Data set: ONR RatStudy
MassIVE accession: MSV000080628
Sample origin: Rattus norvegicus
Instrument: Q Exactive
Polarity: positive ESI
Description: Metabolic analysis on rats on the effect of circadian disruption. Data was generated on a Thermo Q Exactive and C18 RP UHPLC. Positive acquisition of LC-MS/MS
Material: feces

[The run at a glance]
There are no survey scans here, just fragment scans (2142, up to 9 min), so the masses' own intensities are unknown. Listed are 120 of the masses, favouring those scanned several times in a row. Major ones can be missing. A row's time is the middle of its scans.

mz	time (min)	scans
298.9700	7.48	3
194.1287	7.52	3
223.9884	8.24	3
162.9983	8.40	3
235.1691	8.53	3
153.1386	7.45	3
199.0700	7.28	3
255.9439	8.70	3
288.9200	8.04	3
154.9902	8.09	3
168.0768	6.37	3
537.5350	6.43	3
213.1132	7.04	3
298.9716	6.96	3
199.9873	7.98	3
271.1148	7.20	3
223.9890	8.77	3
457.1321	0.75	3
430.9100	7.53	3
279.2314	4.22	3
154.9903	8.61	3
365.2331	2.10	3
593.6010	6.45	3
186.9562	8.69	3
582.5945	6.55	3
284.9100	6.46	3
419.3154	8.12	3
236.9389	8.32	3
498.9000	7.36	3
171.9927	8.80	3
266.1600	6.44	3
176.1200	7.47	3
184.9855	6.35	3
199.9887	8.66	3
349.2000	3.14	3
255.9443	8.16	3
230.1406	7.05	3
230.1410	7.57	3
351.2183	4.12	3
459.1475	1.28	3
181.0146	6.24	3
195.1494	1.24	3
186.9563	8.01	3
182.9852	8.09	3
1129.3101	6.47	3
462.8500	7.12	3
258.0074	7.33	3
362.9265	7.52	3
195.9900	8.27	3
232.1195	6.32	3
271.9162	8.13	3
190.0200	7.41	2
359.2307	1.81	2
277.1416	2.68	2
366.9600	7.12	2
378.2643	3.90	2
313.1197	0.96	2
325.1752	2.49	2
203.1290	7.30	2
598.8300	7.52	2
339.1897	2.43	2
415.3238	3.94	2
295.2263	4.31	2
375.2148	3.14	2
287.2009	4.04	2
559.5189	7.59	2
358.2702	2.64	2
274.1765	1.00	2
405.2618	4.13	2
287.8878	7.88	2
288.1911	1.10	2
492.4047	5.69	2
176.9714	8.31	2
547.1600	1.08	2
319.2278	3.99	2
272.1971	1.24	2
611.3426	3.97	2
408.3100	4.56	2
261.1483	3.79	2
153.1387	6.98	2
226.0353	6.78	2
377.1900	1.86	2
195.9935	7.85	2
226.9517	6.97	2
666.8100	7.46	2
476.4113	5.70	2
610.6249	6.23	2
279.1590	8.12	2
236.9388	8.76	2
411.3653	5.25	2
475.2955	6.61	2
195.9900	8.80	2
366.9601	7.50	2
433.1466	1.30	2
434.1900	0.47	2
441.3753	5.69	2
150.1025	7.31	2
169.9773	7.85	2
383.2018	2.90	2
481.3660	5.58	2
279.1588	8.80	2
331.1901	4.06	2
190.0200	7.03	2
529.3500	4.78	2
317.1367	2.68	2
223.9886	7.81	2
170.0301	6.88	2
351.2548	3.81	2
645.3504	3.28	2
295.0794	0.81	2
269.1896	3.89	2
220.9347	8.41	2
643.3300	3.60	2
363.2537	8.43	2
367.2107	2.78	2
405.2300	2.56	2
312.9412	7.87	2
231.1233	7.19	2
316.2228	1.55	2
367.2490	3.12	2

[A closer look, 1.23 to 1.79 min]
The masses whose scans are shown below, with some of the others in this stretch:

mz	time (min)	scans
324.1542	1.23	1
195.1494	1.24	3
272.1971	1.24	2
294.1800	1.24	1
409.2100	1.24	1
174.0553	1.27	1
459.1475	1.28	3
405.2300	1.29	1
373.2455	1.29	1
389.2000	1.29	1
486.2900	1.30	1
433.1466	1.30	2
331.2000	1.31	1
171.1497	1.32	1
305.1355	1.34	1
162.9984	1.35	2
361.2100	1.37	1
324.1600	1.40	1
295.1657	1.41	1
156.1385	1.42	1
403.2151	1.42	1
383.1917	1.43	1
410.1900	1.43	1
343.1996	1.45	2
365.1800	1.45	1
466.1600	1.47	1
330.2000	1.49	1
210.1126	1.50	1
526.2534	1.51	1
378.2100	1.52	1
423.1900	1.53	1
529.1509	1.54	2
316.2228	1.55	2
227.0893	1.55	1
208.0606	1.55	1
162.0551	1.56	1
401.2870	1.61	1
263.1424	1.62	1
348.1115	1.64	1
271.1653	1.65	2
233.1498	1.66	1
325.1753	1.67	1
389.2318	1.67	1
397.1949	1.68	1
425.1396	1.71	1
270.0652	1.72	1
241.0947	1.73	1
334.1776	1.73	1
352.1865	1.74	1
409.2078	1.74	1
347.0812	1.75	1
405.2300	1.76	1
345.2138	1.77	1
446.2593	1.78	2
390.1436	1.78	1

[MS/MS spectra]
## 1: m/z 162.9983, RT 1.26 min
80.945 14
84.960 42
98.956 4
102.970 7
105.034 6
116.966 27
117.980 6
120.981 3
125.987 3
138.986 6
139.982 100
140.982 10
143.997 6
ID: Reads as inorganic or metal-containing ion. This scan alone may not settle the call. Confidence 0.78.

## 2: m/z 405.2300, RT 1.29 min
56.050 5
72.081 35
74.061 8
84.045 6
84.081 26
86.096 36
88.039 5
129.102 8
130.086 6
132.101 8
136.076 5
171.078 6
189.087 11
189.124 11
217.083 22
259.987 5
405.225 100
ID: Best ion formula, uncertain: C24H29N4O2+. This scan alone may not settle the call. Confidence 0.58.
Ranked candidates for C24H28N4O2 [M+H]+:
- CCCN1CC=C2C(C#N)(C#N)C(N)=C(C)C(c3ccc(C(=O)OC)cc3)C2(C)C1, p=31%
- none of these, p=69%
Assigned peaks:
- 405.225: C24H29N4O2+ (precursor)
- 136.076: C8H10NO+
- 132.101: C6H14NO2+
- 130.086: C6H12NO2+
- 129.102: C6H13N2O+
- 88.039: C3H6NO2+
- 86.096: C5H12N+
- 84.081: C5H10N+
- 84.045: C4H6NO+
- 74.061: C3H8NO+
- 72.081: C4H10N+
- 56.050: C3H6N+

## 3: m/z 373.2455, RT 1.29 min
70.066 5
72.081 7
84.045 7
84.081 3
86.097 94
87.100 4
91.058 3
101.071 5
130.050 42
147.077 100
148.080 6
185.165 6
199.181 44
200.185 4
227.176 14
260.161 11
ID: Tentatively Ile-Ile-Gln, CCC(C)C(N)C(=O)NC(C(=O)NC(CCC(N)=O)C(=O)O)C(C)CC or a related isomer (C17H32N4O5, [M+H]+). Confidence 0.52.
Ranked candidates for C17H32N4O5 [M+H]+:
- Ile-Ile-Gln, CCC(C)C(N)C(=O)NC(C(=O)NC(CCC(N)=O)C(=O)O)C(C)CC, p=12%
- Ile-Leu-Gln, CCC(C)C(N)C(=O)NC(CC(C)C)C(=O)NC(CCC(N)=O)C(=O)O, p=4%
- Leu-Leu-Gln, CC(C)CC(N)C(=O)NC(CC(C)C)C(=O)NC(CCC(N)=O)C(=O)O, p=3%
- none of these, p=81%
Assigned peaks:
- 260.161: C11H22N3O4+
- 227.176: C12H23N2O2+
- 199.181: C11H23N2O+
- 185.165: C10H21N2O+
- 147.077: C5H11N2O3+
- 130.050: C5H8NO3+
- 101.071: C4H9N2O+
- 86.097: C5H12N+
- 84.045: C4H6NO+
- 72.081: C4H10N+
- 70.066: C4H8N+

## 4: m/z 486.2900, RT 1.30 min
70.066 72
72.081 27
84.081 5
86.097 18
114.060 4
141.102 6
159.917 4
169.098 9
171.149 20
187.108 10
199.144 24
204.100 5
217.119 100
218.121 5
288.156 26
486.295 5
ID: C22H40N5O7+; most likely C22H39N5O7 as [M+H]+. No structure assigned. Confidence 0.93.
Assigned peaks:
- 486.295: C22H40N5O7+ (precursor)
- 288.156: C12H22N3O5+
- 217.119: C9H17N2O4+
- 199.144: C10H19N2O2+
- 187.108: C8H15N2O3+
- 171.149: C9H19N2O+
- 169.098: C8H13N2O2+
- 141.102: C7H13N2O+
- 86.097: C5H12N+
- 84.081: C5H10N+
- 72.081: C4H10N+
- 70.066: C4H8N+

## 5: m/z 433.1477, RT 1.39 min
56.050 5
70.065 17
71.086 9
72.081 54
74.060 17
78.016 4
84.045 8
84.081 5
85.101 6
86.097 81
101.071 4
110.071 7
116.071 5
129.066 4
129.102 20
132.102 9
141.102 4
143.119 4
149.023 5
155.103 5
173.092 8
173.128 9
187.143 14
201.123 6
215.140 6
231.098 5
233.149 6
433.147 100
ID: By mass alone: 143.119 C7H15N2O+, 116.071 C5H10NO2+, 101.071 C4H9N2O+, 86.097 C5H12N+, 85.101 C6H13+, 84.081 C5H10N+, 84.045 C4H6NO+, 74.060 C3H8NO+, 72.081 C4H10N+, 71.086 C5H11+, 70.065 C4H8N+, 56.050 C3H6N+. Commonly read as 86.097 (leucine or isoleucine immonium), 70.065 (proline immonium), though other structures fit. No formula scored well. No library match.

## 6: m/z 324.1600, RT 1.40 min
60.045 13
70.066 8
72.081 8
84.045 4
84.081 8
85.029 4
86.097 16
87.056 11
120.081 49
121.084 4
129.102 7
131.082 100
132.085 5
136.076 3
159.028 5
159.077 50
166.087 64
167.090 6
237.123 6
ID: By mass alone: 120.081 C8H10N+, 87.056 C3H7N2O+, 86.097 C5H12N+, 84.081 C5H10N+, 72.081 C4H10N+, 70.066 C4H8N+, 60.045 C2H6NO+. Commonly read as 120.081 (phenylalanine immonium), 86.097 (leucine or isoleucine immonium), though other structures fit. No formula scored well. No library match.

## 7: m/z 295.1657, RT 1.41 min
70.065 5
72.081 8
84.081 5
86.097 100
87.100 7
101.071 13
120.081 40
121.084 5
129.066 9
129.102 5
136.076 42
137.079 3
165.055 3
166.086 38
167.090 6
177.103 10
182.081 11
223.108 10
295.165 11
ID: [M+H]+ of C15H22N2O4; probably H-Tyr-Leu-OH, CC(C)CC(NC(=O)C(N)Cc1ccc(O)cc1)C(=O)O or a near isomer. Confidence 0.75. Class: Carboxylic acids and derivatives.
Assigned peaks:
- 295.165: C15H23N2O4+ (precursor)
- 223.108: C11H15N2O3+ (C4H8O lost)
- 182.081: C9H12NO3+
- 177.103: C10H13N2O+
- 166.086: C9H12NO2+
- 136.076: C8H10NO+
- 129.102: C6H13N2O+
- 129.066: C5H9N2O2+
- 120.081: C8H10N+
- 101.071: C4H9N2O+
- 86.097: C5H12N+
- 84.081: C5H10N+
- 72.081: C4H10N+
- 70.065: C4H8N+

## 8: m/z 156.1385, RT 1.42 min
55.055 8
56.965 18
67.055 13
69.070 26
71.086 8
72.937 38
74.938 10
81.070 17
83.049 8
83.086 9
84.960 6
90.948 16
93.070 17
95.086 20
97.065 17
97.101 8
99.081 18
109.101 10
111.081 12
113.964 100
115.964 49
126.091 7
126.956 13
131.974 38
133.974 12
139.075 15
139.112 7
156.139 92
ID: Best ion formula, uncertain: C9H18NO+. Some main peaks are unassigned, so the spectrum may be mixed.

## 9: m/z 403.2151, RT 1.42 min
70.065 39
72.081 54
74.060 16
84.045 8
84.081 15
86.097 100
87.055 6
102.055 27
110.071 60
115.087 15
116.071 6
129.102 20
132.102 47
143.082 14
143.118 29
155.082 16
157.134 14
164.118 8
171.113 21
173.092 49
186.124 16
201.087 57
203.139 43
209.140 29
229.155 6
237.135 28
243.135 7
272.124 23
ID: By mass alone: 116.071 C5H10NO2+, 115.087 C5H11N2O+, 102.055 C4H8NO2+, 87.055 C3H7N2O+, 86.097 C5H12N+, 84.081 C5H10N+, 84.045 C4H6NO+, 74.060 C3H8NO+, 72.081 C4H10N+, 70.065 C4H8N+. Commonly read as 86.097 (leucine or isoleucine immonium), 84.081 (lysine or pipecolate immonium), 70.065 (proline immonium), though other structures fit. No formula scored well. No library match.

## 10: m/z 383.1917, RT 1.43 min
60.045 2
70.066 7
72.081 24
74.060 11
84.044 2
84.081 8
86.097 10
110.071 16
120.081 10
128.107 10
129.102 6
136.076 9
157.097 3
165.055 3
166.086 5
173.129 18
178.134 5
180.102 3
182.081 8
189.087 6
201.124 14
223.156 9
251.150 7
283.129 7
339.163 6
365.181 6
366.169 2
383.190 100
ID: Neutral losses: H2O to 365.181, C5H8O4 to 251.150. Formula candidates: C17H27N4O6+, score 0.64. If right, neutral C17H26N4O6, [M+H]+. Assuming C17H27N4O6+: assigned ions: 365.181 C17H25N4O5+, 283.129 C13H19N2O5+, 223.156 C11H19N4O+, 201.124 C9H17N2O3+, 189.087 C7H13N2O4+, 182.081 C9H12NO3+, 180.102 C10H14NO2+, 178.134 C10H16N3+, 173.129 C8H17N2O2+, 166.086 C9H12NO2+, 165.055 C9H9O3+, 157.097 C7H13N2O2+, 136.076 C8H10NO+, 129.102 C6H13N2O+, 128.107 C7H14NO+, 120.081 C8H10N+, 110.071 C5H8N3+, 86.097 C5H12N+, 84.081 C5H10N+, 84.044 C4H6NO+, 74.060 C3H8NO+, 72.081 C4H10N+, 70.066 C4H8N+, 60.045 C2H6NO+. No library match.

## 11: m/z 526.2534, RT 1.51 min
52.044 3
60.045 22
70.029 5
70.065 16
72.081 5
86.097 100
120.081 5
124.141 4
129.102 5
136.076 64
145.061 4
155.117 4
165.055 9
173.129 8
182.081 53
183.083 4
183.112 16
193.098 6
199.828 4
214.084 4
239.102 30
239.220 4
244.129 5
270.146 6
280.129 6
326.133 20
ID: C23H36N5O9+; most likely C23H35N5O9 as [M+H]+. No structure assigned. Confidence 0.94. Class: Polypeptides.
Ranked candidates for C23H35N5O9 [M+H]+:
- CC(C)CC(N)C(=O)NC(CO)C(=O)NC(CO)C(=O)NCC(=O)NC(Cc1ccc(O)cc1)C(=O)O (in silico), p=21%
- none of these, p=79%
Assigned peaks:
- 280.129: C13H18N3O4+
- 270.146: C12H20N3O4+
- 244.129: C10H18N3O4+
- 239.102: C11H15N2O4+
- 193.098: C10H13N2O2+
- 183.112: C9H15N2O2+
- 182.081: C9H12NO3+
- 173.129: C8H17N2O2+
- 165.055: C9H9O3+
- 155.117: C8H15N2O+
- 145.061: C5H9N2O3+
- 136.076: C8H10NO+
- 129.102: C6H13N2O+
- 120.081: C8H10N+
- 86.097: C5H12N+
- 72.081: C4H10N+
- 70.065: C4H8N+
- 70.029: C3H4NO+
- 60.045: C2H6NO+

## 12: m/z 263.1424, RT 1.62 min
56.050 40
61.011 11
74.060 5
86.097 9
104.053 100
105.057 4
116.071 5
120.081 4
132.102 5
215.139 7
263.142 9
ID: C11H23N2O3S+; most likely C11H22N2O3S as [M+H]+. No structure assigned. Confidence 0.99. Class: Carboxylic acids and derivatives.
Ranked candidates for C11H22N2O3S [M+H]+:
- methionylisoleucine, CCC(C)C(NC(=O)C(N)CCSC)C(=O)O, p=42%
- Met-Leu, CSCCC(N)C(=O)NC(CC(C)C)C(=O)O, p=17%
- none of these, p=41%
Assigned peaks:
- 263.142: C11H23N2O3S+ (precursor)
- 215.139: C10H19N2O3+ (CH4S lost)
- 132.102: C6H14NO2+
- 120.081: C8H10N+
- 116.071: C5H10NO2+
- 104.053: C4H10NS+
- 86.097: C5H12N+
- 74.060: C3H8NO+
- 61.011: C2H5S+
- 56.050: C3H6N+

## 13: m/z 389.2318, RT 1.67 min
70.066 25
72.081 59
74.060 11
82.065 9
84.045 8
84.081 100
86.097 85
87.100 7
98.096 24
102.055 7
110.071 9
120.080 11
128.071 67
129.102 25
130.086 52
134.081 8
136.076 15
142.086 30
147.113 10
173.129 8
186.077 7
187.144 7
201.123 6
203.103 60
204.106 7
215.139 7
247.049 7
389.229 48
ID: C18H33N2O7+; most likely C18H32N2O7 as [M+H]+. No structure assigned. Confidence 0.92.
Assigned peaks:
- 389.229: C18H33N2O7+ (precursor)
- 215.139: C10H19N2O3+
- 203.103: C8H15N2O4+
- 201.123: C9H17N2O3+
- 187.144: C9H19N2O2+
- 186.077: C8H12NO4+
- 173.129: C8H17N2O2+
- 147.113: C6H15N2O2+
- 142.086: C7H12NO2+
- 136.076: C8H10NO+
- 134.081: C5H12NO3+
- 130.086: C6H12NO2+
- 129.102: C6H13N2O+
- 128.071: C6H10NO2+
- 120.080: C8H10N+
- 102.055: C4H8NO2+
- 98.096: C6H12N+
- 86.097: C5H12N+
- 84.081: C5H10N+
- 84.045: C4H6NO+
- 82.065: C5H8N+
- 74.060: C3H8NO+
- 72.081: C4H10N+
- 70.066: C4H8N+

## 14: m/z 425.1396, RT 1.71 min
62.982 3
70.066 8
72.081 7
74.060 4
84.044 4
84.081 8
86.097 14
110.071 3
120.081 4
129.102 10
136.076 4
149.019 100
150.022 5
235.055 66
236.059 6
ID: By mass alone: 86.097 C5H12N+, 84.081 C5H10N+, 72.081 C4H10N+, 70.066 C4H8N+. Formula candidates: C15H25N2O12+, score 0.48. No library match.

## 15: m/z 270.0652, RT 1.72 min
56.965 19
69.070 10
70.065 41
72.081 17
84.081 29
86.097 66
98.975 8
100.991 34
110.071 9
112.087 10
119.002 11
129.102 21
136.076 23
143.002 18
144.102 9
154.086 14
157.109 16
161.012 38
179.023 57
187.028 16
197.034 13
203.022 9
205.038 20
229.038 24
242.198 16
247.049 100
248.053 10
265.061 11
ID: By mass alone: 86.097 C5H12N+, 84.081 C5H10N+, 72.081 C4H10N+, 70.065 C4H8N+, 69.070 C5H9+. Commonly read as 86.097 (leucine or isoleucine immonium), 84.081 (lysine or pipecolate immonium), 70.065 (proline immonium), though other structures fit. No formula scored well. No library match.

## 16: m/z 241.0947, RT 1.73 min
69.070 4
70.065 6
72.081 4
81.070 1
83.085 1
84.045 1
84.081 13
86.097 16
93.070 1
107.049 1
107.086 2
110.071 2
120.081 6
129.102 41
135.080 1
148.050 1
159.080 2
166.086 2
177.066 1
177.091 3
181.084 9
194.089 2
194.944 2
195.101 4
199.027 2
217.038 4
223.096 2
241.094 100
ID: Best ion formula, uncertain: C12H14N2NaO2+. Another ion of the same compound would help confirm this.

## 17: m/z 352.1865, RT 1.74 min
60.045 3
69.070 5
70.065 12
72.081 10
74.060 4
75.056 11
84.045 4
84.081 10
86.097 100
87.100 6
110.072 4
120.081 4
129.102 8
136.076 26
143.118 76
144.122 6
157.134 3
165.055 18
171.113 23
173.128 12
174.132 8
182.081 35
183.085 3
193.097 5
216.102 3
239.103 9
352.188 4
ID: C17H26N3O5+; most likely C17H25N3O5 as [M+H]+. No structure assigned. Confidence 1.00.
Ranked candidates for C17H25N3O5 [M+H]+:
- Gly-Leu-Tyr, CC(C)CC(NC(=O)CN)C(=O)NC(Cc1ccc(O)cc1)C(=O)O, p=7%
- Gly-Ile-Tyr, CCC(C)C(NC(=O)CN)C(=O)NC(Cc1ccc(O)cc1)C(=O)O, p=6%
- Ile-Gly-Tyr, CCC(C)C(N)C(=O)NCC(=O)NC(Cc1ccc(O)cc1)C(=O)O, p=6%
- Leu-Gly-Tyr, CC(C)CC(N)C(=O)NCC(=O)NC(Cc1ccc(O)cc1)C(=O)O, p=5%
- none of these, p=76%
Assigned peaks:
- 352.188: C17H26N3O5+ (precursor)
- 239.103: C11H15N2O4+
- 193.097: C10H13N2O2+
- 182.081: C9H12NO3+
- 173.128: C8H17N2O2+
- 171.113: C8H15N2O2+
- 165.055: C9H9O3+
- 143.118: C7H15N2O+
- 136.076: C8H10NO+
- 129.102: C6H13N2O+
- 110.072: C5H8N3+
- 86.097: C5H12N+
- 84.081: C5H10N+
- 84.045: C4H6NO+
- 75.056: C2H7N2O+
- 72.081: C4H10N+
- 70.065: C4H8N+
- 69.070: C5H9+

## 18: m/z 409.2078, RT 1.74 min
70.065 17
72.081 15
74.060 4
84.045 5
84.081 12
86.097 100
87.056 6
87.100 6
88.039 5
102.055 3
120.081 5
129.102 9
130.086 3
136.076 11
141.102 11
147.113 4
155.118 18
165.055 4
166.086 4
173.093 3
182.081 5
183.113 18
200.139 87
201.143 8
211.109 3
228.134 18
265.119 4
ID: Tentatively Asn-Ile-Tyr, CCC(C)C(NC(=O)C(N)CC(N)=O)C(=O)NC(Cc1ccc(O)cc1)C(=O)O or a related isomer (C19H28N4O6, [M+H]+). Confidence 0.52. Class: Polypeptides.
Ranked candidates for C19H28N4O6 [M+H]+:
- Asn-Ile-Tyr, CCC(C)C(NC(=O)C(N)CC(N)=O)C(=O)NC(Cc1ccc(O)cc1)C(=O)O, p=18%
- Asn-Leu-Tyr, CC(C)CC(NC(=O)C(N)CC(N)=O)C(=O)NC(Cc1ccc(O)cc1)C(=O)O, p=4%
- Ile-Asn-Tyr, CCC(C)C(N)C(=O)NC(CC(N)=O)C(=O)NC(Cc1ccc(O)cc1)C(=O)O, p=4%
- none of these, p=74%
Assigned peaks:
- 228.134: C10H18N3O3+
- 200.139: C9H18N3O2+
- 183.113: C9H15N2O2+
- 182.081: C9H12NO3+
- 166.086: C9H12NO2+
- 165.055: C9H9O3+
- 155.118: C8H15N2O+
- 141.102: C7H13N2O+
- 136.076: C8H10NO+
- 129.102: C6H13N2O+
- 120.081: C8H10N+
- 88.039: C3H6NO2+
- 87.056: C3H7N2O+
- 86.097: C5H12N+
- 84.081: C5H10N+
- 84.045: C4H6NO+
- 72.081: C4H10N+
- 70.065: C4H8N+

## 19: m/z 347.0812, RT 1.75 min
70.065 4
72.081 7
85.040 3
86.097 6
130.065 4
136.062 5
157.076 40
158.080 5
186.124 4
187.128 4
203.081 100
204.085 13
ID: By mass alone: 86.097 C5H12N+, 72.081 C4H10N+. Formula candidates: C15H15N4O4S+, score 0.39. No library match.

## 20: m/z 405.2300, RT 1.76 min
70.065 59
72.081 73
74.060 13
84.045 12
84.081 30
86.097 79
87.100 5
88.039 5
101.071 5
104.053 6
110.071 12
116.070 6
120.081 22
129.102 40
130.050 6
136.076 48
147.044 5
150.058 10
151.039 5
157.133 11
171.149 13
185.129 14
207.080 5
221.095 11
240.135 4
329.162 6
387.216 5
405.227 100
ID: By mass alone: 130.050 C5H8NO3+, 120.081 C8H10N+, 116.070 C5H10NO2+, 101.071 C4H9N2O+, 88.039 C3H6NO2+, 86.097 C5H12N+, 84.081 C5H10N+, 84.045 C4H6NO+, 74.060 C3H8NO+, 72.081 C4H10N+, 70.065 C4H8N+. Commonly read as 120.081 (phenylalanine immonium), 86.097 (leucine or isoleucine immonium), 84.081 (lysine or pipecolate immonium), though other structures fit. Formula candidates: C21H30FN4O3+, score 0.11. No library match.

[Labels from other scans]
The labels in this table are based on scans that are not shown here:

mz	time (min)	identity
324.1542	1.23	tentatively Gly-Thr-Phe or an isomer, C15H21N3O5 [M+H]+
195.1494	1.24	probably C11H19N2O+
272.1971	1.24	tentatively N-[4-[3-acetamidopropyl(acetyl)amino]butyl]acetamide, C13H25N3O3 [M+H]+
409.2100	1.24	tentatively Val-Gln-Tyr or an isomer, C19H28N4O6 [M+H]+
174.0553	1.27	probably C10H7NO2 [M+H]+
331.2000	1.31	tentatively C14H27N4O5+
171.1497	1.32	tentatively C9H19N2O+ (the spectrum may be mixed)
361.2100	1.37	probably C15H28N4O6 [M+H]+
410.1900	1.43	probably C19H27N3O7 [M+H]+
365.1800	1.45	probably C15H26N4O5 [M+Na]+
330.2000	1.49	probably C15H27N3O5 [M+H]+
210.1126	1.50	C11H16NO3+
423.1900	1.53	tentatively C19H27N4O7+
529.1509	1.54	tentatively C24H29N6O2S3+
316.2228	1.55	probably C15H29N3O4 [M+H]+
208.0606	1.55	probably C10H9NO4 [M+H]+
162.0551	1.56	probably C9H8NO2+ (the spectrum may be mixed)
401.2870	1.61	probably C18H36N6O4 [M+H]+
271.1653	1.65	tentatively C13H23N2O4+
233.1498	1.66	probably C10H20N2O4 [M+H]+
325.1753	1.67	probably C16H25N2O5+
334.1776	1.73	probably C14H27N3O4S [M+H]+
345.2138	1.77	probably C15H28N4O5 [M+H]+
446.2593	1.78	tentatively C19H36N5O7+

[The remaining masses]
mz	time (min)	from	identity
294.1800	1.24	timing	probably [M+Na]+ of the molecule that gives 272.1971 (C13H25N3O3)
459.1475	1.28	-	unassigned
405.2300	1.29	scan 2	tentatively C24H29N4O2+
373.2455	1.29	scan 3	tentatively Ile-Ile-Gln or an isomer, C17H32N4O5 [M+H]+
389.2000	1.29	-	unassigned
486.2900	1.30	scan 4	probably C22H39N5O7 [M+H]+
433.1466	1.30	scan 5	unassigned
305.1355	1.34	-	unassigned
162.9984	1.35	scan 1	probably an inorganic or metal-containing ion
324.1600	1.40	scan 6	unassigned
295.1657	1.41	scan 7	likely H-Tyr-Leu-OH or an isomer, C15H22N2O4 [M+H]+
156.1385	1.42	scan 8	tentatively C9H18NO+ (the spectrum may be mixed)
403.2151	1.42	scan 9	unassigned
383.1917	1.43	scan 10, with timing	probably [M+Na]+ of the molecule that gives 361.2100 (C15H28N4O6)
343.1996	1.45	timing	probably [M+H-H2O]+ of the molecule that gives 361.2100 (C15H28N4O6)
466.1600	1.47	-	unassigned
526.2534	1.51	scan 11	probably C23H35N5O9 [M+H]+
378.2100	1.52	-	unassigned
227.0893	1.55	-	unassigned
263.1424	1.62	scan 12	probably C11H22N2O3S [M+H]+
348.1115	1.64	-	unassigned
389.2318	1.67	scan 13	probably C18H32N2O7 [M+H]+
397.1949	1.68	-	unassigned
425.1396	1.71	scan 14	unassigned
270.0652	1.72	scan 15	unassigned
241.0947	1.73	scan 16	tentatively C12H14N2NaO2+
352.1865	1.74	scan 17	probably C17H25N3O5 [M+H]+
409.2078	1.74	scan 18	tentatively Asn-Ile-Tyr or an isomer, C19H28N4O6 [M+H]+
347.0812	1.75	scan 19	unassigned
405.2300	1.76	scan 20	unassigned
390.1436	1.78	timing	probably [M+K]+ of the molecule that gives 352.1865 (C17H25N3O5)

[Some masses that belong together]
- At 1.24 min, 2 masses probably come from one molecule, tentatively N-[4-[3-acetamidopropyl(acetyl)amino]butyl]acetamide (C13H25N3O3): 272.1971 [M+H]+ and 294.1800 [M+Na]+.
- At 1.37 min, 3 masses probably come from one molecule, C15H28N4O6: 361.2100 [M+H]+, 383.1917 [M+Na]+ and 343.1996 [M+H-H2O]+.
- At 1.74 min, 2 masses probably come from one molecule, C17H25N3O5: 352.1865 [M+H]+ and 390.1436 [M+K]+.